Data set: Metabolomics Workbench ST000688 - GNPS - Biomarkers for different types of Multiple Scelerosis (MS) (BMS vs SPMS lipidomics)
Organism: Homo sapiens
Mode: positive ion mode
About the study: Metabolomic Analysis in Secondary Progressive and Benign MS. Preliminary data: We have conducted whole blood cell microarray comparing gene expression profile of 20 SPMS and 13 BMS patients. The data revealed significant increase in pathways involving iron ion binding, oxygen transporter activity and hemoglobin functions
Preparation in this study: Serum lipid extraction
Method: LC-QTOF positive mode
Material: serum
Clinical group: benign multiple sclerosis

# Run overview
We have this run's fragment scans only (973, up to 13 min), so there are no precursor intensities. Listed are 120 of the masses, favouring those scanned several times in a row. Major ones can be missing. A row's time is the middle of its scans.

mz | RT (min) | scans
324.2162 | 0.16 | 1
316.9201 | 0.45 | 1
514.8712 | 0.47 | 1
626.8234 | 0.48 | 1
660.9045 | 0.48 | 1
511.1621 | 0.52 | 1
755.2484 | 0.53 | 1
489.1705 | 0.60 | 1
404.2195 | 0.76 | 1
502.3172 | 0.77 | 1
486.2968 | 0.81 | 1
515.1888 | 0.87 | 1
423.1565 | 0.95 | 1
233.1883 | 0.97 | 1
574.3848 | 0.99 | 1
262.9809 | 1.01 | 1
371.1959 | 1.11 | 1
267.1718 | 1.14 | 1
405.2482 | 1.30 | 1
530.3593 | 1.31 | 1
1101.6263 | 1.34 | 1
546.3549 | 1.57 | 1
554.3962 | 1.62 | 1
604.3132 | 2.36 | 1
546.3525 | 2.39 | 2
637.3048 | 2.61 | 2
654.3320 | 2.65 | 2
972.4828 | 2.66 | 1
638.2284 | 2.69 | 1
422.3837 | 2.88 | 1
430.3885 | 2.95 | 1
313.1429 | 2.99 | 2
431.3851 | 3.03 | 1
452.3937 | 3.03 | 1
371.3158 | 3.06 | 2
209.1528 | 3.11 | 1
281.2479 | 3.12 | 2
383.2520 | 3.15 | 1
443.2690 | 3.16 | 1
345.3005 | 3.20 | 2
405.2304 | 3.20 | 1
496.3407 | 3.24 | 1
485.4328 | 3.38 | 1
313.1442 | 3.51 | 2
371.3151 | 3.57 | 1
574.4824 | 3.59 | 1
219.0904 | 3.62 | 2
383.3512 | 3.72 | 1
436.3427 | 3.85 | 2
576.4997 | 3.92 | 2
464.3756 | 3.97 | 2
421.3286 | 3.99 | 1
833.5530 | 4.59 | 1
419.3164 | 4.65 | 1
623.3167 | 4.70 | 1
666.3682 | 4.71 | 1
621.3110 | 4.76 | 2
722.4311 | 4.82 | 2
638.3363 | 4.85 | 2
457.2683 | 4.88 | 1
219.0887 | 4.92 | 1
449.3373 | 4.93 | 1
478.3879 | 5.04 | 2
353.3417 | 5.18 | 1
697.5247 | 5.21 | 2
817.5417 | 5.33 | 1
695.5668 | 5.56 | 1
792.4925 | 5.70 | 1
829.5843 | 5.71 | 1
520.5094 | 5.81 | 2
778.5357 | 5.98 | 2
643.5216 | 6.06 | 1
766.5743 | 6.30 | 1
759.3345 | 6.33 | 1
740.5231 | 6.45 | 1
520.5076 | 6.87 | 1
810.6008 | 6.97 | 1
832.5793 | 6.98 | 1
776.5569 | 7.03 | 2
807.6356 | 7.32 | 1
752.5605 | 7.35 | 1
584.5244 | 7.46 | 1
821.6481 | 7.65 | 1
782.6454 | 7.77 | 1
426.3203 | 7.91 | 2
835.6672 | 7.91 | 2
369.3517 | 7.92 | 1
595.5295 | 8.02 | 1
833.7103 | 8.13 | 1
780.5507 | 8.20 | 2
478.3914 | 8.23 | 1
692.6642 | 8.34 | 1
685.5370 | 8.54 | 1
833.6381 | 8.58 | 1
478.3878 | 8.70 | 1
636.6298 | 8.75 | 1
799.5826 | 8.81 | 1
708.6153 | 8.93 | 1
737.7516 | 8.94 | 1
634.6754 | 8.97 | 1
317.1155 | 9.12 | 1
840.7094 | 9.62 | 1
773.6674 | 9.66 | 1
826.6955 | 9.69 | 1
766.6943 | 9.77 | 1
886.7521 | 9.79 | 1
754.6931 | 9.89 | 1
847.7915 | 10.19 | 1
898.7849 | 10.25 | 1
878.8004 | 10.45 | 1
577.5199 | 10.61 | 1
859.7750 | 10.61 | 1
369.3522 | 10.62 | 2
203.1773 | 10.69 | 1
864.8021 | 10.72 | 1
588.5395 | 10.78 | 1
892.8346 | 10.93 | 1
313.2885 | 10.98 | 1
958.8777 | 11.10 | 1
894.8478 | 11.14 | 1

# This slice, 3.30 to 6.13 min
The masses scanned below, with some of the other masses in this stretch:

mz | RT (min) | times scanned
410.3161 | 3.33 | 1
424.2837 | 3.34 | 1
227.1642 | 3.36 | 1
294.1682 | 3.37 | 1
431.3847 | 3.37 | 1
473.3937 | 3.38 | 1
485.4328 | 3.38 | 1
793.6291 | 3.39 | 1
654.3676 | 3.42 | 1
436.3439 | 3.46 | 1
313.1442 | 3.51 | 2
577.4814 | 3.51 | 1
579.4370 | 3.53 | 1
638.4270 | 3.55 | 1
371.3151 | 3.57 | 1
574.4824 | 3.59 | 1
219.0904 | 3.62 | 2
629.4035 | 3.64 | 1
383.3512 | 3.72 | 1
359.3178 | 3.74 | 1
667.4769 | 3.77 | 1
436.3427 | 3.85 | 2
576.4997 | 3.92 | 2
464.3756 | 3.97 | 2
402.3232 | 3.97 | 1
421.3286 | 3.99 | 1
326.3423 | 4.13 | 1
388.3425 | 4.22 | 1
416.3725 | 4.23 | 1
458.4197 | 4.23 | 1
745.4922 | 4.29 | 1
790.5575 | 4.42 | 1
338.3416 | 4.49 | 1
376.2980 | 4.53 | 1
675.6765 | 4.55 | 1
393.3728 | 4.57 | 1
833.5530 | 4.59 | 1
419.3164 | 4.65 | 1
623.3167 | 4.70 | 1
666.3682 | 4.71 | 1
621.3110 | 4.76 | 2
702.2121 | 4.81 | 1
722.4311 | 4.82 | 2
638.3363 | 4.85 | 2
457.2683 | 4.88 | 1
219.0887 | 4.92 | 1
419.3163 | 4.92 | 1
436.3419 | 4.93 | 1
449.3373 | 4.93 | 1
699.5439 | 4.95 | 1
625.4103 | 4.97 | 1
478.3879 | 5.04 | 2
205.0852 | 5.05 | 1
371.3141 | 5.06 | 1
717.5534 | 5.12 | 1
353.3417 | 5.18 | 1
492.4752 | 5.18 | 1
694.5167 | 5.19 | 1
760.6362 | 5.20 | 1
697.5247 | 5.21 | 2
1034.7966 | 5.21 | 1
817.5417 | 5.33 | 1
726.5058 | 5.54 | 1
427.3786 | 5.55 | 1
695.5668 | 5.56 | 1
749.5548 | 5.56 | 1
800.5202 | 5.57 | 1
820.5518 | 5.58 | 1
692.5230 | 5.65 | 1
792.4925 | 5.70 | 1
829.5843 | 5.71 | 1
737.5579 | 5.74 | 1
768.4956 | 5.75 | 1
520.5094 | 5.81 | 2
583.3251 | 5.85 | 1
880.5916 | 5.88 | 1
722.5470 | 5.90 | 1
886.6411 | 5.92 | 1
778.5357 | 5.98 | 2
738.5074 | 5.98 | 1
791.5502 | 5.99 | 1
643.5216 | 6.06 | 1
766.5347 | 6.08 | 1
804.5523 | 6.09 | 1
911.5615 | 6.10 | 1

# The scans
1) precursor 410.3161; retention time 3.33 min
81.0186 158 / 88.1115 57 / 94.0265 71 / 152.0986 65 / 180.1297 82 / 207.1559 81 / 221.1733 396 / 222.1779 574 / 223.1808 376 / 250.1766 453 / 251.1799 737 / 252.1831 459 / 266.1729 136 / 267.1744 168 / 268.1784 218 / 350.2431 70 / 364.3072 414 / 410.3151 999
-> By mass alone: 88.1115 C5H14N+.

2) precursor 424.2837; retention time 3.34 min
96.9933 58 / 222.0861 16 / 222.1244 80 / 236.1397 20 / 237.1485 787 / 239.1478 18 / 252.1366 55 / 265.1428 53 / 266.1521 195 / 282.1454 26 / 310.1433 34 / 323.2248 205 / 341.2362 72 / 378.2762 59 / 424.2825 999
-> Candidate ion formulas, none certain: C20H43NO6P+ 0.23.

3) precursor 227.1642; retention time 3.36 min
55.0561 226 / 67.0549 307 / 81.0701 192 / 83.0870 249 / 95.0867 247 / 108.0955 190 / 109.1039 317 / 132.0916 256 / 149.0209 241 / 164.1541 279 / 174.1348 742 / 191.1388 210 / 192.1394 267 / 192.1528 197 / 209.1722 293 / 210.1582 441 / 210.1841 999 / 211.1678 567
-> Composition C13H23O3+; not identified further. This ion alone may not settle the call.

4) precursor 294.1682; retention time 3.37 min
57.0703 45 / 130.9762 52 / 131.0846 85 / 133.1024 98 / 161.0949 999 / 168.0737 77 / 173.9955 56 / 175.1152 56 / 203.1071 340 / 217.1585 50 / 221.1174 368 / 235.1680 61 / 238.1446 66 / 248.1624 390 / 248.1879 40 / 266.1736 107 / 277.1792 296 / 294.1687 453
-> Candidate ion formulas, none certain: C16H24NO4+ 0.63. If right, neutral C16H23NO4, [M+H]+. Under C16H24NO4+: assigned ions: 266.1736 C15H24NO3+, 248.1624 C15H22NO2+, 238.1446 C13H20NO3+, 235.1680 C15H23O2+, 221.1174 C13H17O3+, 217.1585 C15H21O+, 203.1071 C13H15O2+, 161.0949 C11H13O+, 133.1024 C10H13+, 131.0846 C10H11+, 57.0703 C4H9+. Losses from the precursor: CO to 266.1736, CH2O2 to 248.1624.

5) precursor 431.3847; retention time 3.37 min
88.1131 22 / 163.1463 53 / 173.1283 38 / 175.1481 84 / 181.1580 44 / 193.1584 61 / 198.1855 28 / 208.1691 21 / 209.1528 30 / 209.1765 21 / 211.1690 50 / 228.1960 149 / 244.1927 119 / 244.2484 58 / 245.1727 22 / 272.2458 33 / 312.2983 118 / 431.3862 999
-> Ion formula probably C29H51O2+. This scan alone may not settle the call.

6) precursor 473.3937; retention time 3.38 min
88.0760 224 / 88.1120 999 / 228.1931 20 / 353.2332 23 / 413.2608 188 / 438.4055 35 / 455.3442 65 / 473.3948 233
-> By mass alone: 88.1120 C5H14N+, 88.0760 C4H10NO+.

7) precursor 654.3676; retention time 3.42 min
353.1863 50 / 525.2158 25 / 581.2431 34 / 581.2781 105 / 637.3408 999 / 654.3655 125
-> Candidate ion formulas, none certain: C43H48N3O3+ 0.16. Losses from the precursor: NH3 to 637.3408.

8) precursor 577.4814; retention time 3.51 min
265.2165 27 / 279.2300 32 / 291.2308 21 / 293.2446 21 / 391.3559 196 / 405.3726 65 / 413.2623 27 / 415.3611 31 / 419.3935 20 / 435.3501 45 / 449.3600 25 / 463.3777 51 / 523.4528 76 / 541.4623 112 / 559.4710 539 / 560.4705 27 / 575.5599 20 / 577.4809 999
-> Ion formula probably C36H65O5+.
Annotated peaks:
- m/z 265.2165 C17H29O2+
- m/z 279.2300 C18H31O2+
- m/z 391.3559 C26H47O2+
- m/z 405.3726 C27H49O2+
- m/z 435.3501 C27H47O4+
- m/z 449.3600 C28H49O4+
- m/z 463.3777 C29H51O4+
- m/z 523.4528 C36H59O2+ (loss of 3 H2O)
- m/z 541.4623 C36H61O3+ (loss of 2 H2O)
- m/z 559.4710 C36H63O4+ (loss of H2O)
- m/z 577.4809 C36H65O5+ precursor

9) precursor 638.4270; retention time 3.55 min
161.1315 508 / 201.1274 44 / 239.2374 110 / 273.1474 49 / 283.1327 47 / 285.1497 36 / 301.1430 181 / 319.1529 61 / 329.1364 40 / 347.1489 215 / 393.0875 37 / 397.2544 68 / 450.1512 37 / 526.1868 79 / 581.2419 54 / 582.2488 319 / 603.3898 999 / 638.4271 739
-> Ion C35H60NO9+, likely [M+NH4]+ of C35H56O9; structure open.
Annotated peaks:
- m/z 161.1315 C12H17+
- m/z 201.1274 C14H17O+
- m/z 239.2374 C16H31O+
- m/z 273.1474 C17H21O3+
- m/z 283.1327 C18H19O3+
- m/z 301.1430 C18H21O4+
- m/z 319.1529 C18H23O5+
- m/z 329.1364 C19H21O5+
- m/z 347.1489 C19H23O6+
- m/z 603.3898 C35H55O8+ (loss of H2O + NH3)
- m/z 638.4271 C35H60NO9+ precursor

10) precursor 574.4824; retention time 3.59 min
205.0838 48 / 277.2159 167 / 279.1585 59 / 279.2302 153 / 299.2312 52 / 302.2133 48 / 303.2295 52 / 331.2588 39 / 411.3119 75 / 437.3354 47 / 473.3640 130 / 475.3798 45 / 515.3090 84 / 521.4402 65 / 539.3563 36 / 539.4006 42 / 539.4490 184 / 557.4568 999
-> Composition C36H64NO4+; not identified further.
Annotated peaks:
- m/z 277.2159 C18H29O2+
- m/z 279.1585 C16H23O4+
- m/z 279.2302 C18H31O2+
- m/z 302.2133 C19H28NO2+
- m/z 303.2295 C20H31O2+
- m/z 473.3640 C30H49O4+
- m/z 475.3798 C30H51O4+ (loss of C6H13N)
- m/z 521.4402 C36H57O2+ (loss of 2 H2O + NH3)
- m/z 539.4490 C36H59O3+ (loss of H2O + NH3)
- m/z 557.4568 C36H61O4+ (loss of NH3)

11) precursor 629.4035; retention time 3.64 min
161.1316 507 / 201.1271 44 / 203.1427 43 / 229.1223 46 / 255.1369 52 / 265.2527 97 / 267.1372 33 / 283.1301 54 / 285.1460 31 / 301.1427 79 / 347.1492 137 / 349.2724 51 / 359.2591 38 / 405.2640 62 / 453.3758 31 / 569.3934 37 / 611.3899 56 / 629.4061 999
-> Candidate ion formulas, none certain: C37H57O8+ 0.76; C35H58NaO8+ 0.11. If right, neutral C37H56O8, [M+H]+. Under C37H57O8+: fragments: 611.3899 C37H55O7+, 453.3758 C31H49O2+, 405.2640 C24H37O5+, 359.2591 C23H35O3+, 349.2724 C22H37O3+, 347.1492 C19H23O6+, 301.1427 C18H21O4+, 285.1460 C18H21O3+, 283.1301 C18H19O3+, 267.1372 C18H19O2+, 265.2527 C18H33O+, 255.1369 C17H19O2+, 229.1223 C15H17O2+, 203.1427 C14H19O+, 201.1271 C14H17O+, 161.1316 C12H17+. Losses from the precursor: H2O to 611.3899.

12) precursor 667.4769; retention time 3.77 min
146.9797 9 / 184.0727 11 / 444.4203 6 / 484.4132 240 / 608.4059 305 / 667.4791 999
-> Ion C35H69N2NaO6P+, likely [M+Na]+ of C35H69N2O6P; structure open.
Annotated peaks:
- m/z 608.4059 C32H60NNaO6P+ (loss of C3H9N)
- m/z 667.4791 C35H69N2NaO6P+ precursor

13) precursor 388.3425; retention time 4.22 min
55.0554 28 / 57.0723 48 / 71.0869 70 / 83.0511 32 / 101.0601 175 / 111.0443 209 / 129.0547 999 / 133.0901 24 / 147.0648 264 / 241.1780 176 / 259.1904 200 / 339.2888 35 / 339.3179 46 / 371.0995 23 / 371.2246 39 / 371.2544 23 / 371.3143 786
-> Composition C22H46NO4+; not identified further.
Annotated peaks:
- m/z 71.0869 C5H11+
- m/z 101.0601 C5H9O2+
- m/z 111.0443 C6H7O2+
- m/z 129.0547 C6H9O3+
- m/z 147.0648 C6H11O4+
- m/z 259.1904 C14H27O4+
- m/z 371.3143 C22H43O4+ (loss of NH3)

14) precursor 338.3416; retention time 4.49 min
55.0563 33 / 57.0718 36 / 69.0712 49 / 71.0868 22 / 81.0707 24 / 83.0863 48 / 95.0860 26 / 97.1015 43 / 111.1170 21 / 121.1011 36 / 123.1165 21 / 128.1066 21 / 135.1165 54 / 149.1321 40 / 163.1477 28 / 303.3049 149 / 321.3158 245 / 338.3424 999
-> Composition C22H44NO+; not identified further.
Annotated peaks:
- m/z 69.0712 C5H9+
- m/z 71.0868 C5H11+
- m/z 81.0707 C6H9+
- m/z 83.0863 C6H11+
- m/z 95.0860 C7H11+
- m/z 97.1015 C7H13+
- m/z 111.1170 C8H15+
- m/z 121.1011 C9H13+
- m/z 123.1165 C9H15+
- m/z 128.1066 C7H14NO+
- m/z 135.1165 C10H15+
- m/z 149.1321 C11H17+
- m/z 163.1477 C12H19+
- m/z 303.3049 C22H39+ (loss of H2O + NH3)
- m/z 321.3158 C22H41O+ (loss of NH3)
- m/z 338.3424 C22H44NO+ precursor

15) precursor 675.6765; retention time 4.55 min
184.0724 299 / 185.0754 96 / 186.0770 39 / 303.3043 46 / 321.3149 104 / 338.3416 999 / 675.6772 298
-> Probably FA 22:1 amide, C22H43NO, as [2M+H]+. This ion alone may not settle the call.
Annotated peaks:
- m/z 303.3043 C22H39+
- m/z 321.3149 C22H41O+
- m/z 338.3416 C22H44NO+
- m/z 675.6772 C44H87N2O2+ precursor

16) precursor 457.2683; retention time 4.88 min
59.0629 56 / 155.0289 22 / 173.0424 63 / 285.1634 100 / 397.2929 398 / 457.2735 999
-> Ion formula probably C26H42KO4+. This ion alone may not settle the call.

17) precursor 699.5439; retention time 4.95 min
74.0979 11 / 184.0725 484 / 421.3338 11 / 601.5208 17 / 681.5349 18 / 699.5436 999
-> Lipid: SM 34:3;O2 (C39H75N2O6P, [M+H]+).
Annotated peaks:
- m/z 184.0725 C5H15NO4P+
- m/z 699.5436 C39H76N2O6P+ precursor

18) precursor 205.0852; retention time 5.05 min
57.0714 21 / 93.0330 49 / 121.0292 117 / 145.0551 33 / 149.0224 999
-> Composition C12H13O3+; not identified further.
Annotated peaks:
- m/z 93.0330 C6H5O+
- m/z 121.0292 C7H5O2+ (loss of C5H8O)
- m/z 149.0224 C8H5O3+ (loss of C4H8)

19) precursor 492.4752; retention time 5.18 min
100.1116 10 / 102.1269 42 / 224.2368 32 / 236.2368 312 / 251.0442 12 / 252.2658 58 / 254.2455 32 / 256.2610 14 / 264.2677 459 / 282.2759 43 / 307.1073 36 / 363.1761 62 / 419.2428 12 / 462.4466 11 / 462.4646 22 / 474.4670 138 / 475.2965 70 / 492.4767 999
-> Composition C32H62NO2+; not identified further.
Annotated peaks:
- m/z 102.1269 C6H16N+
- m/z 224.2368 C15H30N+
- m/z 236.2368 C16H30N+
- m/z 254.2455 C16H32NO+
- m/z 264.2677 C18H34N+
- m/z 462.4646 C31H60NO+ (loss of CH2O)
- m/z 474.4670 C32H60NO+ (loss of H2O)
- m/z 492.4767 C32H62NO2+ precursor

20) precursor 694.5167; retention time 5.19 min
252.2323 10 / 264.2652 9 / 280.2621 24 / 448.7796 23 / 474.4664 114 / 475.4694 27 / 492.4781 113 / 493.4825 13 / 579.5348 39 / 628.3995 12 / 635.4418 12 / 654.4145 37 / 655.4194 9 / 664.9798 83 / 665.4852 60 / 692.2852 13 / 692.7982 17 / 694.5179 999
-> Losses from the precursor: C3H9N to 635.4418.

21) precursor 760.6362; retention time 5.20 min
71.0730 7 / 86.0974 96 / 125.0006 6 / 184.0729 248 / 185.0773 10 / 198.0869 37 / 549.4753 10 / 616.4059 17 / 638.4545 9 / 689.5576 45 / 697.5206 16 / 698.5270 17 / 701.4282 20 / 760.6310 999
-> Composition C42H87N3O6P+; not identified further.
Annotated peaks:
- m/z 86.0974 C5H12N+
- m/z 198.0869 C8H12N3O3+
- m/z 549.4753 C30H66N2O4P+
- m/z 689.5576 C38H78N2O6P+ (loss of C4H9N)
- m/z 760.6310 C42H87N3O6P+ precursor

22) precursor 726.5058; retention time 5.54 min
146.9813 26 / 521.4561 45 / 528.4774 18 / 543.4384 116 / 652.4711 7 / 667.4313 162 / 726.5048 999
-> Lipid PC 30:1 (C38H74NO8P, [M+Na]+); chains and positions are not fixed.
Annotated peaks:
- m/z 146.9813 C2H5NaO4P+
- m/z 667.4313 C35H65NaO8P+ (loss of C3H9N)
- m/z 726.5048 C38H74NNaO8P+ precursor

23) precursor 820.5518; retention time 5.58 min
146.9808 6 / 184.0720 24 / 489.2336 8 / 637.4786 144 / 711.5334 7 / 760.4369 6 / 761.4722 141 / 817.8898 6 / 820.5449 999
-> Ion C44H80NNaO9P+, likely [M+Na]+ of C44H80NO9P; structure open. This scan alone may not settle the call.
Annotated peaks:
- m/z 761.4722 C41H71NaO9P+ (loss of C3H9N)
- m/z 820.5449 C44H80NNaO9P+ precursor

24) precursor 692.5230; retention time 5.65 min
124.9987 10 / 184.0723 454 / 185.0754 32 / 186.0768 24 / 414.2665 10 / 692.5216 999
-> PC 29:0, C37H74NO8P, [M+H]+; phosphatidylcholine by its class-specific fragments.
Annotated peaks:
- m/z 184.0723 C5H15NO4P+
- m/z 692.5216 C37H75NO8P+ precursor

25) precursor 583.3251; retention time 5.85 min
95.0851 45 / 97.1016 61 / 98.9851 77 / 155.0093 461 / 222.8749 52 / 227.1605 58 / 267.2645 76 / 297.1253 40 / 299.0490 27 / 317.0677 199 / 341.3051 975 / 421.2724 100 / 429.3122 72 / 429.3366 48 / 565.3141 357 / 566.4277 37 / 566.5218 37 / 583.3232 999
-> Probably LPI 18:0, C27H53O12P, as [M+H-H2O]+.
Annotated peaks:
- m/z 95.0851 C7H11+
- m/z 97.1016 C7H13+
- m/z 98.9851 H4O4P+
- m/z 155.0093 C3H8O5P+
- m/z 341.3051 C21H41O3+
- m/z 421.2724 C21H42O6P+
- m/z 429.3122 C24H46O4P+
- m/z 565.3141 C27H50O10P+ (loss of H2O)
- m/z 583.3232 C27H52O11P+ precursor

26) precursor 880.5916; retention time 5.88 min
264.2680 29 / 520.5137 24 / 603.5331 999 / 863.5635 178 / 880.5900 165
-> phosphatidylinositol; PI 36:2; C45H83O13P; [M+NH4]+.
Annotated peaks:
- m/z 603.5331 C39H71O4+
- m/z 863.5635 C45H84O13P+ (loss of NH3)
- m/z 880.5900 C45H87NO13P+ precursor

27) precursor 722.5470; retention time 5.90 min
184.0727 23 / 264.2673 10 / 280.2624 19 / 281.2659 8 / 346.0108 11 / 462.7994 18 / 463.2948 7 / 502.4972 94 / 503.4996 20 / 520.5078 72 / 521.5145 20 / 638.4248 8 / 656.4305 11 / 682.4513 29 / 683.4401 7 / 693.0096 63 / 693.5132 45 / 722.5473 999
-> Composition C40H78NNaO6P+; not identified further. This ion alone may not settle the call.
Annotated peaks:
- m/z 463.2948 C25H45NaO4P+
- m/z 693.5132 C39H75NaO6P+ (loss of CH3N)
- m/z 722.5473 C40H78NNaO6P+ precursor

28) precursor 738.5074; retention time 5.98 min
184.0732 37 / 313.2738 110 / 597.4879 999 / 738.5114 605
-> Composition C41H73NO8P+; not identified further.
Annotated peaks:
- m/z 313.2738 C19H37O3+
- m/z 597.4879 C39H65O4+
- m/z 738.5114 C41H73NO8P+ precursor

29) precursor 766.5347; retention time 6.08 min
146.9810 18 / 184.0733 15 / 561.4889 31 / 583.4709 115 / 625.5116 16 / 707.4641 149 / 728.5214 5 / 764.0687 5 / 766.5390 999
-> Composition C41H78NNaO8P+; not identified further. Likely class: Glycerophospholipids.
Annotated peaks:
- m/z 146.9810 C2H5NaO4P+
- m/z 707.4641 C38H69NaO8P+ (loss of C3H9N)
- m/z 766.5390 C41H78NNaO8P+ precursor

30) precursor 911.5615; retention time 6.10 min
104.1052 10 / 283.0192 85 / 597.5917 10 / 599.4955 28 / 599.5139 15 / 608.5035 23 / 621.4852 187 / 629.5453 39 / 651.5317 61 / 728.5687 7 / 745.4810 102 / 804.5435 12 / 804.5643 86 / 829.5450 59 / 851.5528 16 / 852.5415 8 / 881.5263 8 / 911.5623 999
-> Ion C47H85NaO13P+, likely [M+Na]+ of C47H85O13P; structure open.

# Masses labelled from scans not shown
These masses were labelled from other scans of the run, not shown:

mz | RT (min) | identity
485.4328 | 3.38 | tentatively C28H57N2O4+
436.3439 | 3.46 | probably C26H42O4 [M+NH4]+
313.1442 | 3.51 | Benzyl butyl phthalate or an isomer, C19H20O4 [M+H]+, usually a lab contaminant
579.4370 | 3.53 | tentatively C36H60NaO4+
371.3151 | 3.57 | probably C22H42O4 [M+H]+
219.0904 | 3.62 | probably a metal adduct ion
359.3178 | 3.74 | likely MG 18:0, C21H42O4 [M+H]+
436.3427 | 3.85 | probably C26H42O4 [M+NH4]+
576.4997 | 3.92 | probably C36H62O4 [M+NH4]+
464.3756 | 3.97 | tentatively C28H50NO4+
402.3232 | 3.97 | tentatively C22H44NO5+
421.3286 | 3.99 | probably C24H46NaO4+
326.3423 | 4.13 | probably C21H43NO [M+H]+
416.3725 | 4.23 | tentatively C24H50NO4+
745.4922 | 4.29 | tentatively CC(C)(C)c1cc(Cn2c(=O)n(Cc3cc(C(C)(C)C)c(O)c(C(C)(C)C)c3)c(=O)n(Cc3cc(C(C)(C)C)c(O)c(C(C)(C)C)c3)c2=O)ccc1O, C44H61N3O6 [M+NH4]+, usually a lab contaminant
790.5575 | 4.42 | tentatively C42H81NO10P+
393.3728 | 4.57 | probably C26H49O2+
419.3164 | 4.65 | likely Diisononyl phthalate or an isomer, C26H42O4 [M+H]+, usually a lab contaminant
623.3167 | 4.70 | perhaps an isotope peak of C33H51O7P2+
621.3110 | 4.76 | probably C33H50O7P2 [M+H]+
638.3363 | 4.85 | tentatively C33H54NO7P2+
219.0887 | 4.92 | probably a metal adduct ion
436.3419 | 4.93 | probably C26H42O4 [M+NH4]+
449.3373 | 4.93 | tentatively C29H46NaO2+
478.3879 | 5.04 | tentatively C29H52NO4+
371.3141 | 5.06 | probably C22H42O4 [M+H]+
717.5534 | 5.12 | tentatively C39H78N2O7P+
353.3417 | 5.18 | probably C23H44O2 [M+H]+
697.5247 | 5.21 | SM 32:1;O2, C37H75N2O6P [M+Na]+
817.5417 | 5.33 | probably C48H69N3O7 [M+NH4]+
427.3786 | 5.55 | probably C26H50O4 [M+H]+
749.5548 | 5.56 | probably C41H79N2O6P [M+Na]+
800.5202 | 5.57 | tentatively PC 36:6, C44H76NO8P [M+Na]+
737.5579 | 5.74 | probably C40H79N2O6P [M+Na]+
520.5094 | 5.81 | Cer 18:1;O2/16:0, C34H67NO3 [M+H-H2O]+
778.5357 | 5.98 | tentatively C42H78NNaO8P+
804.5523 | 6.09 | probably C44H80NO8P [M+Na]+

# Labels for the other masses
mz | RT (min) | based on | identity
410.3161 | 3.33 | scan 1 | not assigned
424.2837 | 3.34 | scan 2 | not assigned
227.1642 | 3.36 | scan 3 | probably C13H23O3+
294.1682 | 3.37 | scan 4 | not assigned
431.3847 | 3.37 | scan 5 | tentatively C29H51O2+
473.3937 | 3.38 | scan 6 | not assigned
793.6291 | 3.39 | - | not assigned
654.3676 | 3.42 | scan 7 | not assigned
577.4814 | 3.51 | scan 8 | tentatively C36H65O5+
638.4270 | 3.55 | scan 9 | probably C35H56O9 [M+NH4]+
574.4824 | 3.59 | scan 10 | C36H64NO4+
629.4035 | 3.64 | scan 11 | not assigned
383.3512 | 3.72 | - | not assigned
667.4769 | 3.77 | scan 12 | probably C35H69N2O6P [M+Na]+
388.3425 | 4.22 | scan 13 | C22H46NO4+
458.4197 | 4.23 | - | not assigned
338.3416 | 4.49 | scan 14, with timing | probably [M+H]+ of the molecule that gives 675.6765 (likely FA 22:1 amide), usually a lab contaminant
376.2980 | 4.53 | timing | probably [M+K]+ of the molecule that gives 675.6765 (likely FA 22:1 amide), usually a lab contaminant
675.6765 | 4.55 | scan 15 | likely FA 22:1 amide, C22H43NO [2M+H]+, usually a lab contaminant
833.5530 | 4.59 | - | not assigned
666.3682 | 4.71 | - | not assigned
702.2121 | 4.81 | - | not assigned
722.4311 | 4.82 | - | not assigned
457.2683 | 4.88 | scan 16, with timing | probably [M+K]+ of the molecule that gives 436.3419 (C26H42O4)
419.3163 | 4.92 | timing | probably [M+H]+ of the molecule that gives 436.3419 (C26H42O4)
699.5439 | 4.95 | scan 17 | SM 34:3;O2, C39H75N2O6P [M+H]+
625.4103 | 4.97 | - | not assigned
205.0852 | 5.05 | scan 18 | C12H13O3+
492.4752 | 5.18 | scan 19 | C32H62NO2+
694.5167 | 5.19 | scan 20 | not assigned
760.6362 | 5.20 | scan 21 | C42H87N3O6P+
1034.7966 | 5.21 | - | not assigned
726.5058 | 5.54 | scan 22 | PC 30:1, C38H74NO8P [M+Na]+
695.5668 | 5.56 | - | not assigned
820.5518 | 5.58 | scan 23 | probably C44H80NO9P [M+Na]+
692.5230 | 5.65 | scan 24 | PC 29:0, C37H74NO8P [M+H]+
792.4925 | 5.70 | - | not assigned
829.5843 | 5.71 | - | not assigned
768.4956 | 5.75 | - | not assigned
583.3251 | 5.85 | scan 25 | likely LPI 18:0, C27H53O12P [M+H-H2O]+
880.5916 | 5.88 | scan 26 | PI 36:2, C45H83O13P [M+NH4]+
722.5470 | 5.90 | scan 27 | probably C40H78NNaO6P+
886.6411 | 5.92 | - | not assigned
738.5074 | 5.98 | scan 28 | C41H73NO8P+
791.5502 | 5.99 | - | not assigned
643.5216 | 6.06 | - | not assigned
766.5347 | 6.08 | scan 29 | C41H78NNaO8P+
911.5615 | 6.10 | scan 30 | probably C47H85O13P [M+Na]+

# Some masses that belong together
- At 4.55 min, 3 masses probably come from one molecule, likely FA 22:1 amide (C22H43NO), usually a lab contaminant: 675.6765 [2M+H]+, 338.3416 [M+H]+ and 376.2980 [M+K]+.
- At 4.93 min, 3 masses probably come from one molecule, C26H42O4: 436.3419 [M+NH4]+, 419.3163 [M+H]+ and 457.2683 [M+K]+.